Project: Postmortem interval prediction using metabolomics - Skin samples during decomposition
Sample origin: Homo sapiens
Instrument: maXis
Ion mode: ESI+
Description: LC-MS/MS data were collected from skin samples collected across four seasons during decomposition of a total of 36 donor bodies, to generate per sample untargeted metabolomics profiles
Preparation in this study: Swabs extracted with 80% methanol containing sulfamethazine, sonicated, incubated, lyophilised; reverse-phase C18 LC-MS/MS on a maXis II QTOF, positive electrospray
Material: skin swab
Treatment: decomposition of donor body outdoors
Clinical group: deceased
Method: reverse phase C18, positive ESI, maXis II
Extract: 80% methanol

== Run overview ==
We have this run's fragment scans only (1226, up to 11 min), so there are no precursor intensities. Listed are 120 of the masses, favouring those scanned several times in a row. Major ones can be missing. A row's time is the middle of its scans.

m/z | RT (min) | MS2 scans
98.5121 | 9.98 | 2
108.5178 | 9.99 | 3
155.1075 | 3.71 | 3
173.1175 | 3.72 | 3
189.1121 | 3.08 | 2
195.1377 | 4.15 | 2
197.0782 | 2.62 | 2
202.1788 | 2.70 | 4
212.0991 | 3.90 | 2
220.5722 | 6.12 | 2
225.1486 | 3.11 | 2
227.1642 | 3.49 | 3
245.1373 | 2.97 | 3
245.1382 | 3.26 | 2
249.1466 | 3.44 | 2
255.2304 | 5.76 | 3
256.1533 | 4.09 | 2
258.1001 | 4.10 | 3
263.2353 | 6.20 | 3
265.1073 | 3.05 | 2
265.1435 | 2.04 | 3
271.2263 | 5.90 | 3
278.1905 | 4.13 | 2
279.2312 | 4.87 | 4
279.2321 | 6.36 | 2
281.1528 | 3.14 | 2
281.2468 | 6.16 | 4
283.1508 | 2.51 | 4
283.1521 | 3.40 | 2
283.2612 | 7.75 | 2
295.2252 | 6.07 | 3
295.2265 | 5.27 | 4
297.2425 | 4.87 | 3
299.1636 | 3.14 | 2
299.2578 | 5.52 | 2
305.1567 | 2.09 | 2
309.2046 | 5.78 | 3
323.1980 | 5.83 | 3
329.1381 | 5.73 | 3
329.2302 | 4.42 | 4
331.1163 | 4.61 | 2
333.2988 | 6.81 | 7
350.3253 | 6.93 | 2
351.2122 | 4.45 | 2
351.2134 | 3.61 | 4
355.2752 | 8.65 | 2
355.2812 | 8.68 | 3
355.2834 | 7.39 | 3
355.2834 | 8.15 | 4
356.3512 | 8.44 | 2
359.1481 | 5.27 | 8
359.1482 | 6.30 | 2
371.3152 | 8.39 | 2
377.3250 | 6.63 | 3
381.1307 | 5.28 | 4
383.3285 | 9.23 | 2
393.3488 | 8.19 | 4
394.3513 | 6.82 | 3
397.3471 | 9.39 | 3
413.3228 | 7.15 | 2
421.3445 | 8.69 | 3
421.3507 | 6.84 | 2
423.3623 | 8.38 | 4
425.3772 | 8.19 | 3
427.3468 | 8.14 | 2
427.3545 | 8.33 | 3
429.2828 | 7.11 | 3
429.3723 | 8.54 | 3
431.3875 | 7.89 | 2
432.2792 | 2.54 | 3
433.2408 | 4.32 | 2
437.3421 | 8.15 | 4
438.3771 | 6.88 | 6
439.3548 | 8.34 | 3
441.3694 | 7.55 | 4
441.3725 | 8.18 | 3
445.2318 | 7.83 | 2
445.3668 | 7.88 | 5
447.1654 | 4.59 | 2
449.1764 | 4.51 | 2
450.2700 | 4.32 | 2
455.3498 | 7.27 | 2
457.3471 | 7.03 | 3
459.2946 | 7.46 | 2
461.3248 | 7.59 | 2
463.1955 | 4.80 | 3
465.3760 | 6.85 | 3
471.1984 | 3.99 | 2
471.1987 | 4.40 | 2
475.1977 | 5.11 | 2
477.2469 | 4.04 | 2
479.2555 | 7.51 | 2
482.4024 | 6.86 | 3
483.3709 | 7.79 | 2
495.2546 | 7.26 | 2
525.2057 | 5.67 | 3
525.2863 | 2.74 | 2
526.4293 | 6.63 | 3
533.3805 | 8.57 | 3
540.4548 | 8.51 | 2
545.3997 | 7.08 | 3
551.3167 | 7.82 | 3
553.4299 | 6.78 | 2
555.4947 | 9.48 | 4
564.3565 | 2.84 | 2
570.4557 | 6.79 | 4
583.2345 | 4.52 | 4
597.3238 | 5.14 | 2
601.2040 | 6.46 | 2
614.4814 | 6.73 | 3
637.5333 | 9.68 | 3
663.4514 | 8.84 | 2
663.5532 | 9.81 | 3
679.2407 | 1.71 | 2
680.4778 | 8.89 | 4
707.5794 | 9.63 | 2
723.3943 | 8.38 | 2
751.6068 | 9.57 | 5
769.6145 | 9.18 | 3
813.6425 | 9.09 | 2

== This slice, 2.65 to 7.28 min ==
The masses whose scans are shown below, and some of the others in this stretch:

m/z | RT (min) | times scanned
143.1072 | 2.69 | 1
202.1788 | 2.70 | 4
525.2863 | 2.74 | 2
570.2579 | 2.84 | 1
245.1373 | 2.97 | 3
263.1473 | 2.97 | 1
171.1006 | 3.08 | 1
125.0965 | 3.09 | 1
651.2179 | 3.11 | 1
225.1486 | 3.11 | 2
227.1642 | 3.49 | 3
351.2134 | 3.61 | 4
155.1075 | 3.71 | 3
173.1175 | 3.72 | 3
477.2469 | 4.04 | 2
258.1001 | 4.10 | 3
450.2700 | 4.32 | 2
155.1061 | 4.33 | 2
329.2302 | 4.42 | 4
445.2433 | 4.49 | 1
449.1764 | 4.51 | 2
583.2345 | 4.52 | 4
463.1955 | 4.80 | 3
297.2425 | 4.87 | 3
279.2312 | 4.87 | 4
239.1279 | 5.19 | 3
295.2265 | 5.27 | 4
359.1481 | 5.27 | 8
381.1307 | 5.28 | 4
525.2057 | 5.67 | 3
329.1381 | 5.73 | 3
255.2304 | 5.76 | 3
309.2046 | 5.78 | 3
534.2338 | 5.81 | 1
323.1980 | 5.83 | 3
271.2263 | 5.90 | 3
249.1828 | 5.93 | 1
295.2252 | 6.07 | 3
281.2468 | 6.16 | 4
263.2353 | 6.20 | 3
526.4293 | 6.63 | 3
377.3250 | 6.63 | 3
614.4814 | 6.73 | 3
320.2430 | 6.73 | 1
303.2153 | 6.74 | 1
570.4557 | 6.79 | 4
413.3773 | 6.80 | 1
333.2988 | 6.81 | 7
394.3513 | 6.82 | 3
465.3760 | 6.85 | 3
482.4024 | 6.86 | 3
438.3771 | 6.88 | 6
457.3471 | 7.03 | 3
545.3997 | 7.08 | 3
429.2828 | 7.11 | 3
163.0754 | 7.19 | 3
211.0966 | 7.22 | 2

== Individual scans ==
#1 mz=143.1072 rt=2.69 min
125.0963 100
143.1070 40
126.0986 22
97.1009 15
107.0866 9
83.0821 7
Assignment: C8H15O2+; most likely C8H14O2 as [M+H]+. No structure assigned.
Fragment ions:
  97.1009 C7H13+ (CH2O2 lost)
  107.0866 C8H11+ (2 H2O lost)
  125.0963 C8H13O+ (H2O lost)
  143.1070 C8H15O2+ precursor
Ranked candidates for C8H14O2 [M+H]+:
  CCCC1CCCC(=O)O1: 0.12
  gamma-Octanolactone, CCCCC1CCC(=O)O1: 0.05
  not listed: 0.83

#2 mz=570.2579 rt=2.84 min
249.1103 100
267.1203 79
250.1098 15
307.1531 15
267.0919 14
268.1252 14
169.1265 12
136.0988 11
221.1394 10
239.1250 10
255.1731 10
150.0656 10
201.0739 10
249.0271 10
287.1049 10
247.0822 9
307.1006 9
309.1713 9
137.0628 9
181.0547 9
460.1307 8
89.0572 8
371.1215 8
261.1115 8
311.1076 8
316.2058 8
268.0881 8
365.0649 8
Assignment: Tentatively Lyoniside, COc1cc(C2c3c(cc(OC)c(O)c3OC)CC(CO)C2COC2OCC(O)C(O)C2O)cc(OC)c1O or a related isomer (C27H36O12, [M+NH4]+). This scan alone may not settle the call.
Fragment ions:
  201.0739 C9H13O5+
  221.1394 C10H21O5+
  247.0822 C10H15O7+
  249.1103 C14H17O4+
  250.1098 C13H16NO4+
  255.1731 C18H23O+
  261.1115 C15H17O4+
  267.1203 C14H19O5+
  287.1049 C20H15O2+
  307.1006 C12H19O9+
  307.1531 C17H23O5+
  309.1713 C17H25O5+
  311.1076 C22H15O2+
Ranked candidates for C27H36O12 [M+NH4]+:
  Lyoniside, COc1cc(C2c3c(cc(OC)c(O)c3OC)CC(CO)C2COC2OCC(O)C(O)C2O)cc(OC)c1O: 0.15
  COc1cc(C2c3c(cc(OC)c(OC4OCC(O)C(O)C4O)c3OC)CC(CO)C2CO)cc(OC)c1O: 0.03
  not listed: 0.82

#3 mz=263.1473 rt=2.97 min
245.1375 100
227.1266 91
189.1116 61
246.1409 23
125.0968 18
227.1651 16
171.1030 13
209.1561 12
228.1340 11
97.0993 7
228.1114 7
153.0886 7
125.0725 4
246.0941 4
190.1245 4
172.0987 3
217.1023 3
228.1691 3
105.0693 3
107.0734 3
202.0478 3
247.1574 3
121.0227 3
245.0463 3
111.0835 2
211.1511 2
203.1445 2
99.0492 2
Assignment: C12H23O6+; most likely C12H22O6 as [M+H]+. No structure assigned.
Fragment ions:
  125.0968 C8H13O+
  171.1030 C9H15O3+ (C3H8O3 lost)
  189.1116 C9H17O4+ (C3H6O2 lost)
  227.1266 C12H19O4+ (2 H2O lost)
  245.1375 C12H21O5+ (H2O lost)

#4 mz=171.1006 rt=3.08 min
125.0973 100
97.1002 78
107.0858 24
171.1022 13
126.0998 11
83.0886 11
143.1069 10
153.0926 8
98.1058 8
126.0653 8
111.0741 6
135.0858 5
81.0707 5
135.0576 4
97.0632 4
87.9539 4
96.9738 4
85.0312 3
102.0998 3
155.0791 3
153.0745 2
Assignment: Composition C9H15O3+; not identified further.
Fragment ions:
  81.0707 C6H9+ (C3H6O3 lost)
  97.0632 C6H9O+ (C3H6O2 lost)
  97.1002 C7H13+ (C2H2O3 lost)
  107.0858 C8H11+ (CH2O2 + H2O lost)
  125.0973 C8H13O+ (CH2O2 lost)
  143.1069 C8H15O2+ (CO lost)
  153.0926 C9H13O2+ (H2O lost)
  171.1022 C9H15O3+ precursor
Ranked candidates for C9H14O3 [M+H]+:
  3-butyl-3-methyloxolane-2,5-dione, CCCCC1(C)CC(=O)OC1=O: 0.05
  3,3,4,4-tetramethyloxane-2,6-dione, CC1(C)CC(=O)OC(=O)C1(C)C: 0.05
  3-methyl-3-propyloxane-2,6-dione, CCCC1(C)CCC(=O)OC1=O: 0.03
  not listed: 0.87

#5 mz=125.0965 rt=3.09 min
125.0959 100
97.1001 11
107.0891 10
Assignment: Composition C8H13O+; not identified further.
Fragment ions:
  97.1001 C7H13+ (CO lost)
  125.0959 C8H13O+ precursor

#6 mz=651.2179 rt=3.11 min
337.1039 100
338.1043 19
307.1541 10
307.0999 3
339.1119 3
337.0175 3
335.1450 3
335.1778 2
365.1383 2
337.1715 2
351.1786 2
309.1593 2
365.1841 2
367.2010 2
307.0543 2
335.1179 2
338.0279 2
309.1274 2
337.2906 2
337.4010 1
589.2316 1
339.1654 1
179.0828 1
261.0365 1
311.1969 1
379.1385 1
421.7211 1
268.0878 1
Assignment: Composition C36H36NaO10+; not identified further.

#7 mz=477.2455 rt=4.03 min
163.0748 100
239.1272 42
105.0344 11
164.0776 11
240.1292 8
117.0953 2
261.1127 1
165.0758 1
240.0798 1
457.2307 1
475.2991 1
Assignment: Composition C26H37O8+; not identified further.
Fragment ions:
  105.0344 C7H5O+
  163.0748 C10H11O2+
  239.1272 C13H19O4+

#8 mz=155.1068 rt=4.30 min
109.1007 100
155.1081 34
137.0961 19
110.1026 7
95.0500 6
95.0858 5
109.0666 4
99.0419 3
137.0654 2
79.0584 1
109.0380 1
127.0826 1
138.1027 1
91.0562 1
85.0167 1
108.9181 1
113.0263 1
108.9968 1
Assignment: C9H15O2+; most likely C9H14O2 as [M+H]+. No structure assigned.
Fragment ions:
  95.0500 C6H7O+ (C3H8O lost)
  95.0858 C7H11+ (C2H4O2 lost)
  109.1007 C8H13+ (CH2O2 lost)
  137.0961 C9H13O+ (H2O lost)
  155.1081 C9H15O2+ precursor
Ranked candidates for C9H14O2 [M+H]+:
  2-nonen-4-olide, CCCCCC1C=CC(=O)O1: 0.43
  2-butan-2-yl-2,3-dihydropyran-6-one, CCC(C)C1CC=CC(=O)O1: 0.05
  2-butyl-3-methyl-2H-furan-5-one, CCCCC1OC(=O)C=C1C: 0.03
  not listed: 0.49

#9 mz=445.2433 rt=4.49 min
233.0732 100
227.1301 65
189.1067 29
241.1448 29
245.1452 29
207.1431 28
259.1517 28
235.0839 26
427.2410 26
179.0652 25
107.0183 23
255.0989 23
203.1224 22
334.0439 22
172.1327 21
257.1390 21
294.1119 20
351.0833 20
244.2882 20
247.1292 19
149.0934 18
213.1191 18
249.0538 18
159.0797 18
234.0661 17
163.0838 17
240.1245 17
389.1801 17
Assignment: Precursor loses C4H8 to 389.1801.

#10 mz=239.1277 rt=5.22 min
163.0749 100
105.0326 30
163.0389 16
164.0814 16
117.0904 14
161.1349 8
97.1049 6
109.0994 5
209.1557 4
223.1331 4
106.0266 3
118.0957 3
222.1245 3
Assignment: C13H19O4+; most likely C13H18O4 as [M+H]+. No structure assigned. Likely class: Benzene and substituted derivatives.
Fragment ions:
  105.0326 C7H5O+
  117.0904 C6H13O2+
  163.0749 C10H11O2+ (C3H8O2 lost)

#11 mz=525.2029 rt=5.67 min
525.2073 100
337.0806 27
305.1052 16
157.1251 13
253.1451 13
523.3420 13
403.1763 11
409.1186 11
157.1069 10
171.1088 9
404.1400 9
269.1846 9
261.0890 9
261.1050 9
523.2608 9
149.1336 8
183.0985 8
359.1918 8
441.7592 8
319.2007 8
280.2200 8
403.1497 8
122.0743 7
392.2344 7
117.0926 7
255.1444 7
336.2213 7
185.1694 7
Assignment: Low-mass fragments fit 149.1336 C11H17+, 117.0926 C6H13O2+.

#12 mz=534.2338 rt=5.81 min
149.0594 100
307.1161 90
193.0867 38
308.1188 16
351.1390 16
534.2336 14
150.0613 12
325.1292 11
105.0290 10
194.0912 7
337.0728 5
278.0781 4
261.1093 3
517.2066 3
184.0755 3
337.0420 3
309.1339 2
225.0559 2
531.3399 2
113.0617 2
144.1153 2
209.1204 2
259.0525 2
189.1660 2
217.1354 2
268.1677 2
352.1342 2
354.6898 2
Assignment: C27H36NO10+; most likely C27H32O10 as [M+NH4]+. No structure assigned.
Fragment ions:
  149.0594 C9H9O2+
  193.0867 C11H13O3+
  307.1161 C16H19O6+
  325.1292 C16H21O7+
  534.2336 C27H36NO10+ precursor
Ranked candidates for C27H32O10 [M+NH4]+:
  O=C(CCCC(=O)OCCOCCOC(=O)c1ccccc1)OCCOCCOC(=O)c1ccccc1 (in silico): 0.20
  not listed: 0.80

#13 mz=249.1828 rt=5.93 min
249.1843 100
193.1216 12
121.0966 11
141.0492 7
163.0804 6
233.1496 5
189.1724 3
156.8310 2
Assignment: Composition C16H25O2+; not identified further. This scan alone may not settle the call.

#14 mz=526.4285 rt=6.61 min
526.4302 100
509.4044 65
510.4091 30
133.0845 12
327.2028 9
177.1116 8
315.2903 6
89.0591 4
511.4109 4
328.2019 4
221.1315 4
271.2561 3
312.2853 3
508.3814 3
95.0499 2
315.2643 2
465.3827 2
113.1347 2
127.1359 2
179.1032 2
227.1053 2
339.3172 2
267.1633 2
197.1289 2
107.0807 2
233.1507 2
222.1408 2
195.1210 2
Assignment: C27H60NO8+; most likely C27H56O8 as [M+NH4]+. No structure assigned.
Fragment ions:
  327.2028 C14H31O8+
  509.4044 C27H57O8+ (NH3 lost)
  526.4302 C27H60NO8+ precursor
Ranked candidates for C27H56O8 [M+NH4]+:
  CC(C)CCCCCCCCCCOCCOCCOCCOCCOCCOCCOCCO: 0.16
  CCCCCCCCCCCCCOCCOCCOCCOCCOCCOCCOCCO: 0.13
  not listed: 0.71

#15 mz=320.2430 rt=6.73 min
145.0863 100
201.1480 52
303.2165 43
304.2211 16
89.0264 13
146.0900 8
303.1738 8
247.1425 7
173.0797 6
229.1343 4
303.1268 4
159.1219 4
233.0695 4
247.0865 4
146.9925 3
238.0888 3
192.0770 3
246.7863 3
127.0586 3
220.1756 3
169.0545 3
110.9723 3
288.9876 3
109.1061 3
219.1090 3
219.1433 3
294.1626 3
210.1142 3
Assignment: C16H34NO5+; most likely C16H30O5 as [M+NH4]+. No structure assigned.
Fragment ions:
  145.0863 C7H13O3+
  173.0797 C8H13O4+
  201.1480 C11H21O3+
  303.2165 C16H31O5+ (NH3 lost)

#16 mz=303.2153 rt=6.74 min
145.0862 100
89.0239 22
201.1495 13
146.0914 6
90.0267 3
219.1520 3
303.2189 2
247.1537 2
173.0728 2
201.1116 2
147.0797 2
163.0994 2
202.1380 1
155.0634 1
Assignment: Appears at about the same time as scan 15, and together they fit one molecule, C16H30O5, as [M+NH4]+ there and [M+H]+ here. [M+H]+ of C16H30O5, probably dibutyl 2-butoxybutanedioate, CCCCOC(=O)CC(OCCCC)C(=O)OCCCC.
Fragment ions:
  89.0239 C3H5O3+
  145.0862 C7H13O3+
  201.1495 C11H21O3+
  303.2189 C16H31O5+ precursor
Ranked candidates for C16H30O5 [M+H]+:
  dibutyl 2-butoxybutanedioate, CCCCOC(=O)CC(OCCCC)C(=O)OCCCC: 0.71
  bis(2-methylpropyl) 2-(2-methylpropoxy)butanedioate, CC(C)COC(=O)CC(OCC(C)C)C(=O)OCC(C)C: 0.03
  not listed: 0.26

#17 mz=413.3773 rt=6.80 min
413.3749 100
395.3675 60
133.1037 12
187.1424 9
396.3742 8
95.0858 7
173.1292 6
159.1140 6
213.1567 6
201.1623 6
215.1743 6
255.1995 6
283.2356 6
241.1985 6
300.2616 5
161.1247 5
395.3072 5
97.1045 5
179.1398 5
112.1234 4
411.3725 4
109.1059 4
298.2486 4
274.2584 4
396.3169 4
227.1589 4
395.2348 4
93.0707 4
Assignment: Composition C29H49O+; not identified further.
Fragment ions:
  93.0707 C7H9+
  95.0858 C7H11+
  201.1623 C15H21+
  395.3675 C29H47+ (H2O lost)
  413.3749 C29H49O+ precursor
Ranked candidates for C29H48O [M+H]+:
  C=CCC(C)CCCC(C)C1CCC2C3=C(CCC21C)C1(C)CCC(O)CC1CC3: 0.12
  CCCC(C)=CCCC(C)C1CCC2C3=C(CCC21C)C1(C)CCC(O)CC1CC3: 0.07
  CC(C)CCCC(C)C1CCC2C3=CC=C4CCC(O)CCC4(C)C(CCC21C)C3: 0.04
  not listed: 0.77

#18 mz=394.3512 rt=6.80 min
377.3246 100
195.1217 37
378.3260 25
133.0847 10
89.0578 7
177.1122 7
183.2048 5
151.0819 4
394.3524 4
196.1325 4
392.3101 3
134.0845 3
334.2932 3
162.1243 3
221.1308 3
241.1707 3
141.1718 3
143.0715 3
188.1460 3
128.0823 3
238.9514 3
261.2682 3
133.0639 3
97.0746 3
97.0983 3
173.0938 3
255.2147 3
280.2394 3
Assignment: C21H48NO5+; most likely C21H44O5 as [M+NH4]+. No structure assigned. Likely class: Organooxygen compounds.
Fragment ions:
  195.1217 C8H19O5+
  377.3246 C21H45O5+ (NH3 lost)
  394.3524 C21H48NO5+ precursor
Ranked candidates for C21H44O5 [M+NH4]+:
  2-[2-[2-(2-tridecoxyethoxy)ethoxy]ethoxy]ethanol, CCCCCCCCCCCCCOCCOCCOCCOCCO: 0.24
  2-[2-[2-[2-(11-methyldodecoxy)ethoxy]ethoxy]ethoxy]ethanol, CC(C)CCCCCCCCCCOCCOCCOCCOCCO: 0.10
  CCCCCCCCCC(C)CCOCCOCCOCCOCCO (in silico): 0.03
  not listed: 0.63

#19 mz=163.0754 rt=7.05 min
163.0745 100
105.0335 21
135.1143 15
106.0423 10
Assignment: C10H11O2+; most likely C10H10O2 as [M+H]+. No structure assigned.
Fragment ions:
  105.0335 C7H5O+ (C3H6O lost)
  163.0745 C10H11O2+ precursor
Ranked candidates for C10H10O2 [M+H]+:
  Benzoylacetone, CC(=O)CC(=O)c1ccccc1: 0.38
  Allyl benzoate, C=CCOC(=O)c1ccccc1: 0.12
  1-(7-methoxycyclohepta-1,3,4,6-tetraen-1-yl)ethanone, COC1=CC=C=CC=C1C(C)=O: 0.09
  not listed: 0.41

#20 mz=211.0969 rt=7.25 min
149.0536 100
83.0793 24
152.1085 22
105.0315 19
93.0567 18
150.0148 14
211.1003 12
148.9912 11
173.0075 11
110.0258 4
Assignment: Composition C11H15O4+; not identified further. This scan alone may not settle the call. Some main peaks are unassigned, so the spectrum may be mixed.

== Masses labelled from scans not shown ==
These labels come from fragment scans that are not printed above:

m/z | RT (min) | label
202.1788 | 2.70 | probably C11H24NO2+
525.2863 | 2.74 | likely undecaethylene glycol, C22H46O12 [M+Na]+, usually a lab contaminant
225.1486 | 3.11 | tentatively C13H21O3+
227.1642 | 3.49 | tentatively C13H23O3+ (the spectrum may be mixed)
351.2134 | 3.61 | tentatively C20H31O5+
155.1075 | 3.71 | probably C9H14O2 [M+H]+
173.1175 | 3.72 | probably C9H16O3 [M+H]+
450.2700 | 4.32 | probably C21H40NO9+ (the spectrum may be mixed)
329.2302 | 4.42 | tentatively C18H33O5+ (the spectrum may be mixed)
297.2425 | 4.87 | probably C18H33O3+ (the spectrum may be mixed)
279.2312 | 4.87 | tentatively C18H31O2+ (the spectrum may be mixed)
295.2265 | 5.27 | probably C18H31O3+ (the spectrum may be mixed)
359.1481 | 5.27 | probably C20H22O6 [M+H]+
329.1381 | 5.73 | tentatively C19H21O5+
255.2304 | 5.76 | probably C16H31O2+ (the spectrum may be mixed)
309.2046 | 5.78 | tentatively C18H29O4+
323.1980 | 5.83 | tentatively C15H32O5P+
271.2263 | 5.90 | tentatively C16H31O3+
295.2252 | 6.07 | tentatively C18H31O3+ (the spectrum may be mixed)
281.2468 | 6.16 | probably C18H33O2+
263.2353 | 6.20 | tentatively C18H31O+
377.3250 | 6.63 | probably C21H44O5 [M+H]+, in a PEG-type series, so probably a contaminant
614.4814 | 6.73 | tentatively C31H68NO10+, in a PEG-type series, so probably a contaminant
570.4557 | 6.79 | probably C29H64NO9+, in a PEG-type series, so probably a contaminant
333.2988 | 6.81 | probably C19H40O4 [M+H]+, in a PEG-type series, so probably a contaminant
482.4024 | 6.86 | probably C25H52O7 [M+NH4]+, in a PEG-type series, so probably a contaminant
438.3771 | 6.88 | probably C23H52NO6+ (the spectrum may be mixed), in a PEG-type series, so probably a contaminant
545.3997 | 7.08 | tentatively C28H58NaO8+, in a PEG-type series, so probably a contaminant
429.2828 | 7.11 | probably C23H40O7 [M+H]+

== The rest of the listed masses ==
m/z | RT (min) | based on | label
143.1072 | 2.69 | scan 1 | probably C8H14O2 [M+H]+
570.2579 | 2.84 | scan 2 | tentatively Lyoniside or an isomer, C27H36O12 [M+NH4]+
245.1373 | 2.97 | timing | probably [M+H-H2O]+ of the molecule that gives 263.1473 (C12H22O6)
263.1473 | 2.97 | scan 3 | probably C12H22O6 [M+H]+
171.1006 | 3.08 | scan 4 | C9H15O3+
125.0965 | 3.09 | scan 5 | C8H13O+
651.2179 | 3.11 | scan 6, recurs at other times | C36H36NaO10+ (perhaps background, or a peak's tail)
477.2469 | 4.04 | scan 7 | C26H37O8+
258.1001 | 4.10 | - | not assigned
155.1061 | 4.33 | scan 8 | probably C9H14O2 [M+H]+
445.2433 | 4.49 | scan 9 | not assigned
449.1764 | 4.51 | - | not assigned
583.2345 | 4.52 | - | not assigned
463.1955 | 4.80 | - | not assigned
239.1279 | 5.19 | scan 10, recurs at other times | probably C13H18O4 [M+H]+ (perhaps background, or a peak's tail)
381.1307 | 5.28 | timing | probably [M+Na]+ of the molecule that gives 359.1481 (C20H22O6)
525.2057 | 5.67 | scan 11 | not assigned
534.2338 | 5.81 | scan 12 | probably C27H32O10 [M+NH4]+
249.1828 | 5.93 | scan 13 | probably C16H25O2+
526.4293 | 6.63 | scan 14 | probably C27H56O8 [M+NH4]+, in a PEG-type series, so probably a contaminant
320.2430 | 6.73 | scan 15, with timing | probably [M+NH4]+ of the molecule that gives 303.2153 (likely dibutyl 2-butoxybutanedioate), usually a lab contaminant
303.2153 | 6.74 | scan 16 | likely dibutyl 2-butoxybutanedioate, C16H30O5 [M+H]+, usually a lab contaminant
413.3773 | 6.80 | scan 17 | C29H49O+
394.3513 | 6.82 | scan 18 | probably C21H44O5 [M+NH4]+, in a PEG-type series, so probably a contaminant
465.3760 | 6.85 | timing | probably [M+H]+ of the molecule that gives 482.4024 (C25H52O7), in a PEG-type series, so probably a contaminant
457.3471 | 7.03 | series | probably a PEG-type polymer or detergent, in a series 44.026 Da apart in neutral mass
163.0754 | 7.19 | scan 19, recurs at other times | probably C10H10O2 [M+H]+ (perhaps background, or a peak's tail)
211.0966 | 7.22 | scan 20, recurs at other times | probably C11H15O4+ (the spectrum may be mixed) (perhaps background, or a peak's tail)

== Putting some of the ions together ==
- At 2.97 min, 2 masses probably come from one molecule, C12H22O6: 263.1473 [M+H]+ and 245.1373 [M+H-H2O]+.
- At 5.27 min, 2 masses probably come from one molecule, C20H22O6: 359.1481 [M+H]+ and 381.1307 [M+Na]+.
- At 6.74 min, 2 masses probably come from one molecule, likely dibutyl 2-butoxybutanedioate (C16H30O5), usually a lab contaminant: 303.2153 [M+H]+ and 320.2430 [M+NH4]+.
- At 6.86 min, 2 masses probably come from one molecule, C25H52O7, in a PEG-type series, so probably a contaminant: 482.4024 [M+NH4]+ and 465.3760 [M+H]+.